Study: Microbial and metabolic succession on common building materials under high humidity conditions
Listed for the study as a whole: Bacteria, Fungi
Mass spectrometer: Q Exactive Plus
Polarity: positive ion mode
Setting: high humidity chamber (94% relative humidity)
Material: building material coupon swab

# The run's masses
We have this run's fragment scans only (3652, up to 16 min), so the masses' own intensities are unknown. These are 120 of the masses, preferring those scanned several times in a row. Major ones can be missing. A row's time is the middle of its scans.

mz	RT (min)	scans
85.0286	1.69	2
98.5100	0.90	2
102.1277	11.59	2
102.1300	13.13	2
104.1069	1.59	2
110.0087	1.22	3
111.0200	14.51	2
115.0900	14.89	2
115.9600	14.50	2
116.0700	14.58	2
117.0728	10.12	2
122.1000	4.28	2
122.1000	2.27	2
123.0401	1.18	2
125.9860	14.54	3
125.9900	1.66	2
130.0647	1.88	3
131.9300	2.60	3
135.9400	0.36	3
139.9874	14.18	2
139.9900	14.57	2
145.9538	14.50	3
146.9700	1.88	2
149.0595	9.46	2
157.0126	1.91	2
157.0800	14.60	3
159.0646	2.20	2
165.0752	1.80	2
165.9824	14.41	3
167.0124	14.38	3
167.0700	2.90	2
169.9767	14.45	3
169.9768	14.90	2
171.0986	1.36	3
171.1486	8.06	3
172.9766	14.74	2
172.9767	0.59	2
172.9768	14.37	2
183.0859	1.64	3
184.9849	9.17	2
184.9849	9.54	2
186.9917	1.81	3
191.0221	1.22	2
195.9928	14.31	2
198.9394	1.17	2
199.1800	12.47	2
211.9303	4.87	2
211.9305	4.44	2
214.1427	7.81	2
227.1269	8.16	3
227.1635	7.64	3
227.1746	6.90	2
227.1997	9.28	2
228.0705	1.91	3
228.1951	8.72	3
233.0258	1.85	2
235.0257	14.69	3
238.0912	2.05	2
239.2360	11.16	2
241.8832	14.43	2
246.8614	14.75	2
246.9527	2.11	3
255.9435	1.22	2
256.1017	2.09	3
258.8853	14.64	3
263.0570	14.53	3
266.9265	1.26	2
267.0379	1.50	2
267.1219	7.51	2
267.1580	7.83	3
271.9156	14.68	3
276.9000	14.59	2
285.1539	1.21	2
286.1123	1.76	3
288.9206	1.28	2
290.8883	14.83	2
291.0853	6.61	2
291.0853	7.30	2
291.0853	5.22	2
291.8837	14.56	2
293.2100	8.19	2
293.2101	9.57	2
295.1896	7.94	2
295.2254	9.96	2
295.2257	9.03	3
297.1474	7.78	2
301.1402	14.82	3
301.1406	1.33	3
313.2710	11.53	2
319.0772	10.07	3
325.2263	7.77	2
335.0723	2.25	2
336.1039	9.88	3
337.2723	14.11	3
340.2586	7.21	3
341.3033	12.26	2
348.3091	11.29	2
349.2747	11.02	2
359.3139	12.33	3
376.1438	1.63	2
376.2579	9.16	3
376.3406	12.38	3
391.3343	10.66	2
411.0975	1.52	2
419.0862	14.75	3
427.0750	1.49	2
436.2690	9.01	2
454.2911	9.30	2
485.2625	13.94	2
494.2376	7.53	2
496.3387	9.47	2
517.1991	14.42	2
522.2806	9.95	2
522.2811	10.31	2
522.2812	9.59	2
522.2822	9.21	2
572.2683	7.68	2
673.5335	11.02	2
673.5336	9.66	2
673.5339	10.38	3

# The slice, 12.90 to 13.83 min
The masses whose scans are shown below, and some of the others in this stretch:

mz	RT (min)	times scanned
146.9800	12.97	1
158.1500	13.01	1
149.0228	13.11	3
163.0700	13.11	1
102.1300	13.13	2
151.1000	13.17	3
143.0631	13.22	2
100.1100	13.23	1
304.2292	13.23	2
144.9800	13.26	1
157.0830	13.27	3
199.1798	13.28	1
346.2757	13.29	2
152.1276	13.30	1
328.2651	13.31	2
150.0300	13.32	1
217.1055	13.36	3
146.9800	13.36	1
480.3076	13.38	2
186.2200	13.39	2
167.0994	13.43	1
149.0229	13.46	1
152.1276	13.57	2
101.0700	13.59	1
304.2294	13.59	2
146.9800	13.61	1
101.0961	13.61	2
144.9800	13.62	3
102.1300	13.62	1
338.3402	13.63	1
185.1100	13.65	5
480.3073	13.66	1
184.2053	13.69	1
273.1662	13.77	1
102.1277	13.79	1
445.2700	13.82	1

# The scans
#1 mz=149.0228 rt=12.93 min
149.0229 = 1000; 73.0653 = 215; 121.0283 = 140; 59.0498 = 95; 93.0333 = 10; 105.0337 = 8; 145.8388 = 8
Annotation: Ion formula C8H5O3+; adduct and structure open.

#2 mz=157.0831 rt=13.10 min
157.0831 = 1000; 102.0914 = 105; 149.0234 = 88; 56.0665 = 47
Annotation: Best ion formula, uncertain: C6H14NaO3+. Another ion of the same compound would help confirm this.

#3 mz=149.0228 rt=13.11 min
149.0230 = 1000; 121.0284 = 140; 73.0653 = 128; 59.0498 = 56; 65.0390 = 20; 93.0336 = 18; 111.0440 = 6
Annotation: Ion formula C8H5O3+; adduct and structure open.

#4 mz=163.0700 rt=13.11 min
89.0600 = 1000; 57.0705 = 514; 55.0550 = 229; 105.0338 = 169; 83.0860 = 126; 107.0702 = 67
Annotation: By mass alone: 107.0702 C4H11O3+, 89.0600 C4H9O2+. Often a marker: 89.0600 (polyethylene glycol unit); isomers are possible. Formula candidates: C5H11N2O4+ 0.37.

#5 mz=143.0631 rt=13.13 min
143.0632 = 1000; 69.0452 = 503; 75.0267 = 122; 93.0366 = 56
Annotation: C6H11N2S+; most likely C6H10N2S as [M+H]+. No structure assigned. This scan alone may not settle the call. Estimated probability 0.70.
Annotated peaks:
- 69.0452 = C3H5N2+ (C3H6S lost)
- 75.0267 = C3H7S+ (C3H4N2 lost)
- 143.0632 = C6H11N2S+ (precursor)
Possible structures for C6H10N2S [M+H]+ (probability):
- 3-imidazol-1-ylpropane-1-thiol, SCCCn1ccnc1: 35%
- none of these: 65%

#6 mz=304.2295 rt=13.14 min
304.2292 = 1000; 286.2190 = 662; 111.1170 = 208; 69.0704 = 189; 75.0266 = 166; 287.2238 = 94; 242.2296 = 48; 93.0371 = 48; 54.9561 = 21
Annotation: Precursor loses H2O to 286.2190. Formula candidates: C16H34NO2S+ 0.52. Top candidate: [M+H]+ of C16H33NO2S. If C16H34NO2S+: fragment formulas: 286.2190 C16H32NOS+, 111.1170 C8H15+, 93.0371 C3H9OS+, 75.0266 C3H7S+, 69.0704 C5H9+.

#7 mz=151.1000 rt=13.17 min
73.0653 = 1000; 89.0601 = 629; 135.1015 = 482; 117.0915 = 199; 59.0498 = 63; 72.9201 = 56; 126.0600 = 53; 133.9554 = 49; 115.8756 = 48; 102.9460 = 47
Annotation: Unknown.

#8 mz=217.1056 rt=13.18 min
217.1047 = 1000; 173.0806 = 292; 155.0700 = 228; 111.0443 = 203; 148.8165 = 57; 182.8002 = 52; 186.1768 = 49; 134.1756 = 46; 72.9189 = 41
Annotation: Ion formula C9H14N4NaO+; adduct and structure open. This scan alone may not settle the call.

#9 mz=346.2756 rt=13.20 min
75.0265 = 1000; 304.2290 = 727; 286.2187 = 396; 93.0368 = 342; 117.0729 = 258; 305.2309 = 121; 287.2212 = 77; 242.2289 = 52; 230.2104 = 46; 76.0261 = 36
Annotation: Precursor loses C3H6 to 304.2290. Formula candidates: C19H40NO2S+ 0.12.

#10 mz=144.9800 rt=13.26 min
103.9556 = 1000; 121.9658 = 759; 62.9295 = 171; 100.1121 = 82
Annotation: Reads as inorganic or metal-containing ion. Estimated probability 0.80.

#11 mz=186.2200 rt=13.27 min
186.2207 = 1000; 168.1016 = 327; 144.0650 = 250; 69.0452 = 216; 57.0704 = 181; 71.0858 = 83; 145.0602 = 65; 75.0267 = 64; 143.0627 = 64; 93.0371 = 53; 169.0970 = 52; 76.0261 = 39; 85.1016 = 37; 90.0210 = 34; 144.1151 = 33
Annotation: Ion formula C12H28N+; adduct and structure open.

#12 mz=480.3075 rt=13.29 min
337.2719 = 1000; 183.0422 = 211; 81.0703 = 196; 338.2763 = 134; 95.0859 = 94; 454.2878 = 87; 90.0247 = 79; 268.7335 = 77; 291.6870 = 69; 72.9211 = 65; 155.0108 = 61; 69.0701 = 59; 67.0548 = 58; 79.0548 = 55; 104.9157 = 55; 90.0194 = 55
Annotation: Tentatively CCCCCC=CCC=CCCCCCCCC(=O)OCC(O)COP(=O)(O)OCC or a related isomer (C23H43O7P, [M+NH4]+). Estimated probability 0.51. Class: Glycerophospholipids.
Annotated peaks:
- 67.0548 = C5H7+
- 69.0701 = C5H9+
- 79.0548 = C6H7+
- 81.0703 = C6H9+
- 95.0859 = C7H11+
- 155.0108 = C3H8O5P+
- 183.0422 = C5H12O5P+
- 337.2719 = C21H37O3+
Possible structures for C23H43O7P [M+NH4]+ (probability):
- CCCCCC=CCC=CCCCCCCCC(=O)OCC(O)COP(=O)(O)OCC: 29%
- CCCCCC=CCC=CCCCCCCCC(=O)OC(CO)COP(=O)(O)OCC (in silico): 4%
- none of these: 67%

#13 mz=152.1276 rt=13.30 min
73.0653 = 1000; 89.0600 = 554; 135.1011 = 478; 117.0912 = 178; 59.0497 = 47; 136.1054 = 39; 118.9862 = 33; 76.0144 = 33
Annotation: Likely 2-(2-Ethoxyethoxy)ethanol, CCOCCOCCO (C6H14O3, [M+NH4]+). Estimated probability 0.81. Class: Organooxygen compounds.
Annotated peaks:
- 59.0497 = C3H7O+
- 73.0653 = C4H9O+ (piece *CCOCC)
- 89.0600 = C4H9O2+
- 117.0912 = C6H13O2+ (H2O + NH3 lost)
- 135.1011 = C6H15O3+ (NH3 lost)
Possible structures for C6H14O3 [M+NH4]+ (probability):
- 2-(2-Ethoxyethoxy)ethanol, CCOCCOCCO: 81%
- none of these: 19%

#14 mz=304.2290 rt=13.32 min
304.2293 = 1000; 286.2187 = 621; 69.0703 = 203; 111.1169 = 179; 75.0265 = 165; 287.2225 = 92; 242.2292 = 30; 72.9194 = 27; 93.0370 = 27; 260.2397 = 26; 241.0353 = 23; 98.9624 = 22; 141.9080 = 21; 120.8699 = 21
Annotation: Precursor loses H2O to 286.2187. By mass alone: 111.1169 C8H15+, 69.0703 C5H9+. Formula candidates: C16H34NO2S+ 0.48.

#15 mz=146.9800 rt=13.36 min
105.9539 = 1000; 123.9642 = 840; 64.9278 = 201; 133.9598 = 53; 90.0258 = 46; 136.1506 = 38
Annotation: Reads as inorganic or metal-containing ion. Estimated probability 0.80.

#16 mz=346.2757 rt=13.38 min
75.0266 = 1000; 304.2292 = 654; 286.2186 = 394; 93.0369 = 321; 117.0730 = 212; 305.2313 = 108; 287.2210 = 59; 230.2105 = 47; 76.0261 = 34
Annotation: Precursor loses C3H6 to 304.2292. Formula candidates: C19H40NO2S+ 0.11.

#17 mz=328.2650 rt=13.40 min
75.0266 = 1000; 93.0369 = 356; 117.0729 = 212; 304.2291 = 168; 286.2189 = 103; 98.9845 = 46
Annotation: Precursor loses C3H6 to 286.2189. Formula candidates: C19H38NOS+ 0.21.

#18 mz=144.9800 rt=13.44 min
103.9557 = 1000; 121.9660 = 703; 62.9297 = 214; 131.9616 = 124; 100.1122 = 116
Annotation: Reads as inorganic or metal-containing ion. Estimated probability 0.80.

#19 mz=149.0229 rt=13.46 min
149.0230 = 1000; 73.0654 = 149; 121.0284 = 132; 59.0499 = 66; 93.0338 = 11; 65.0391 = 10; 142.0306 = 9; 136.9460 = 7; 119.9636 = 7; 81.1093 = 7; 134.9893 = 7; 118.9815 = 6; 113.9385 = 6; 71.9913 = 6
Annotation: Ion formula C8H5O3+; adduct and structure open. This scan alone may not settle the call.

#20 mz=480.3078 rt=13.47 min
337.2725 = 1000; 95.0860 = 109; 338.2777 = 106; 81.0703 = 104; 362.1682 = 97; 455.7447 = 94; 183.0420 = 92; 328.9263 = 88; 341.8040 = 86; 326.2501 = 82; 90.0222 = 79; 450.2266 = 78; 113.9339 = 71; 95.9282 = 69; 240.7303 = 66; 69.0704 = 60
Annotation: Tentatively CCCCCC=CCC=CCCCCCCCC(=O)OCC(O)COP(=O)(O)OCC or a related isomer (C23H43O7P, [M+NH4]+). Estimated probability 0.66. Class: Glycerophospholipids.
Annotated peaks:
- 69.0704 = C5H9+
- 81.0703 = C6H9+
- 95.0860 = C7H11+
- 183.0420 = C5H12O5P+
- 337.2725 = C21H37O3+

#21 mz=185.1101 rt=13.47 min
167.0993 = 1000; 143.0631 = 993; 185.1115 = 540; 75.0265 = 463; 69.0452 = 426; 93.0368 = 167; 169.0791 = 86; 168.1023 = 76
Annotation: Precursor loses H2O to 167.0993, C3H6 to 143.0631. By mass alone: 69.0452 C3H5N2+.

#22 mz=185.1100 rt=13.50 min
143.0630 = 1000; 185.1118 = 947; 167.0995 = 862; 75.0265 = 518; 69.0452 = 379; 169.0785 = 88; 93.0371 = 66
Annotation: Precursor loses H2O to 167.0995, C3H6 to 143.0630. By mass alone: 69.0452 C3H5N2+.

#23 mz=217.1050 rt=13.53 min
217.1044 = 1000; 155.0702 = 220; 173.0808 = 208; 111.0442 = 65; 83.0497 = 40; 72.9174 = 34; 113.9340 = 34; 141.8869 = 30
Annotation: Formula candidates: C10H17O5+ 0.23. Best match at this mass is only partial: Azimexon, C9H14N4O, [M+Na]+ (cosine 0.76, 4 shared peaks).

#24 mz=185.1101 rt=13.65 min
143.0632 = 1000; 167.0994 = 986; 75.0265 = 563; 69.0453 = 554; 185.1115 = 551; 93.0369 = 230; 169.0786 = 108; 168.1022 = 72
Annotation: Precursor loses H2O to 167.0994, C3H6 to 143.0632. By mass alone: 69.0453 C3H5N2+.

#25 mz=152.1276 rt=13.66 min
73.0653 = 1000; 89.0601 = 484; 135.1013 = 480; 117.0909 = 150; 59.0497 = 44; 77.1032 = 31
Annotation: Likely 2-(2-Ethoxyethoxy)ethanol, CCOCCOCCO (C6H14O3, [M+NH4]+). Estimated probability 0.81. Class: Organooxygen compounds.
Annotated peaks:
- 59.0497 = C3H7O+
- 73.0653 = C4H9O+ (piece *CCOCC)
- 89.0601 = C4H9O2+
- 117.0909 = C6H13O2+ (H2O + NH3 lost)
- 135.1013 = C6H15O3+ (NH3 lost)
Possible structures for C6H14O3 [M+NH4]+ (probability):
- 2-(2-Ethoxyethoxy)ethanol, CCOCCOCCO: 81%
- none of these: 19%

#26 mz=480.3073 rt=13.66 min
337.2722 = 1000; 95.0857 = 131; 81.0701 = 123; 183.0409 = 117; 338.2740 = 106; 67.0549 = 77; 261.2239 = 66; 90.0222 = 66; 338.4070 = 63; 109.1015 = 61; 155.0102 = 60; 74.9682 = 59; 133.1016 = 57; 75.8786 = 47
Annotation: Tentatively CCCCCC=CCC=CCCCCCCCC(=O)OCC(O)COP(=O)(O)OCC or a related isomer (C23H43O7P, [M+NH4]+). Estimated probability 0.51. Class: Glycerophospholipids.
Annotated peaks:
- 67.0549 = C5H7+
- 81.0701 = C6H9+
- 95.0857 = C7H11+
- 109.1015 = C8H13+
- 133.1016 = C10H13+
- 155.0102 = C3H8O5P+
- 183.0409 = C5H12O5P+
- 337.2722 = C21H37O3+
Possible structures for C23H43O7P [M+NH4]+ (probability):
- CCCCCC=CCC=CCCCCCCCC(=O)OCC(O)COP(=O)(O)OCC: 30%
- CCCCCC=CCC=CCCCCCCCC(=O)OC(CO)COP(=O)(O)OCC (in silico): 4%
- none of these: 66%

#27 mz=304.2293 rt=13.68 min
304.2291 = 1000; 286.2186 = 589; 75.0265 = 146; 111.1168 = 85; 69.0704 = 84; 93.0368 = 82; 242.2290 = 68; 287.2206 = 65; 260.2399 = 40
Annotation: Precursor loses H2O to 286.2186. Formula candidates: C16H34NO2S+ 0.52. Top candidate: [M+H]+ of C16H33NO2S. If C16H34NO2S+: fragments: 286.2186 C16H32NOS+, 260.2399 C15H34NS+, 111.1168 C8H15+, 93.0368 C3H9OS+, 75.0265 C3H7S+, 69.0704 C5H9+.

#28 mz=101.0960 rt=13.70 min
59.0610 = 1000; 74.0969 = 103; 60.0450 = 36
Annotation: Best ion formula, uncertain: C6H13O+. This scan alone may not settle the call. Much of the strong signal is not assigned to this ion.

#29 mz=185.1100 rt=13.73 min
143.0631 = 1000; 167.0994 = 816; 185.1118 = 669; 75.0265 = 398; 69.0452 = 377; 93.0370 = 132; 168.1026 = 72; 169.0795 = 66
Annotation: Precursor loses H2O to 167.0994, C3H6 to 143.0631. By mass alone: 69.0452 C3H5N2+.

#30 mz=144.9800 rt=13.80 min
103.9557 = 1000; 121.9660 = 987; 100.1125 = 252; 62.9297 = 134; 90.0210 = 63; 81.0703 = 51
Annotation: Reads as inorganic or metal-containing ion. Estimated probability 0.80.

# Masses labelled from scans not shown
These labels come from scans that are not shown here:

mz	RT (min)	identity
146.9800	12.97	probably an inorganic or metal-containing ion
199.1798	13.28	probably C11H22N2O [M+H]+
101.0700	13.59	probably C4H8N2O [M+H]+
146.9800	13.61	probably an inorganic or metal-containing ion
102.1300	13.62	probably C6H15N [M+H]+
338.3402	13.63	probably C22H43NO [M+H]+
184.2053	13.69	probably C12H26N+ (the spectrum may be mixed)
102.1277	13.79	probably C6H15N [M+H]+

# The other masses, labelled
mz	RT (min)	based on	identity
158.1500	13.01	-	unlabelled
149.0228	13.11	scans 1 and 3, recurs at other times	probably C8H5O3+ (perhaps background, or a peak's tail)
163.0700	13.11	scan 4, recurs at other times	unlabelled (perhaps background, or a peak's tail)
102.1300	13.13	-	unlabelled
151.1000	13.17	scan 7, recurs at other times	unlabelled (perhaps background, or a peak's tail)
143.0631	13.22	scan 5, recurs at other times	probably C6H10N2S [M+H]+ (perhaps background, or a peak's tail)
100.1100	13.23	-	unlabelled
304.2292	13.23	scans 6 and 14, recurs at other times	unlabelled (perhaps background, or a peak's tail)
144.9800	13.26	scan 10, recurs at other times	probably an inorganic or metal-containing ion (perhaps background, or a peak's tail)
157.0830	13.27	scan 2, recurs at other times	tentatively C6H14NaO3+ (perhaps background, or a peak's tail)
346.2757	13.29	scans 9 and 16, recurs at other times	unlabelled (perhaps background, or a peak's tail)
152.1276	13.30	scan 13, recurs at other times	likely 2-(2-Ethoxyethoxy)ethanol, C6H14O3 [M+NH4]+, usually a lab contaminant (perhaps background, or a peak's tail)
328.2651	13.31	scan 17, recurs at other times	unlabelled (perhaps background, or a peak's tail)
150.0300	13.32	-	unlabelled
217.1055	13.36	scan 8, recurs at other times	probably C9H14N4NaO+ (perhaps background, or a peak's tail)
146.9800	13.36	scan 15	probably an inorganic or metal-containing ion
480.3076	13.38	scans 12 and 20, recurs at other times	tentatively CCCCCC=CCC=CCCCCCCCC(=O)OCC(O)COP(=O)(O)OCC or an isomer, C23H43O7P [M+NH4]+ (perhaps background, or a peak's tail)
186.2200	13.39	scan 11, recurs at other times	probably C12H28N+ (perhaps background, or a peak's tail)
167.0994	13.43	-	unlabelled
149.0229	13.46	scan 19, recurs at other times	probably C8H5O3+ (perhaps background, or a peak's tail)
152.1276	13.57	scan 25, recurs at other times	likely 2-(2-Ethoxyethoxy)ethanol, C6H14O3 [M+NH4]+, usually a lab contaminant (perhaps background, or a peak's tail)
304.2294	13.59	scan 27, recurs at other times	unlabelled (perhaps background, or a peak's tail)
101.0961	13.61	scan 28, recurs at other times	tentatively C6H13O+ (the spectrum may be mixed) (perhaps background, or a peak's tail)
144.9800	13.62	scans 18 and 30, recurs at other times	probably an inorganic or metal-containing ion (perhaps background, or a peak's tail)
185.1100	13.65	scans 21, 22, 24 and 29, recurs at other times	unlabelled (perhaps background, or a peak's tail)
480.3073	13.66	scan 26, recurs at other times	tentatively CCCCCC=CCC=CCCCCCCCC(=O)OCC(O)COP(=O)(O)OCC or an isomer, C23H43O7P [M+NH4]+ (perhaps background, or a peak's tail)
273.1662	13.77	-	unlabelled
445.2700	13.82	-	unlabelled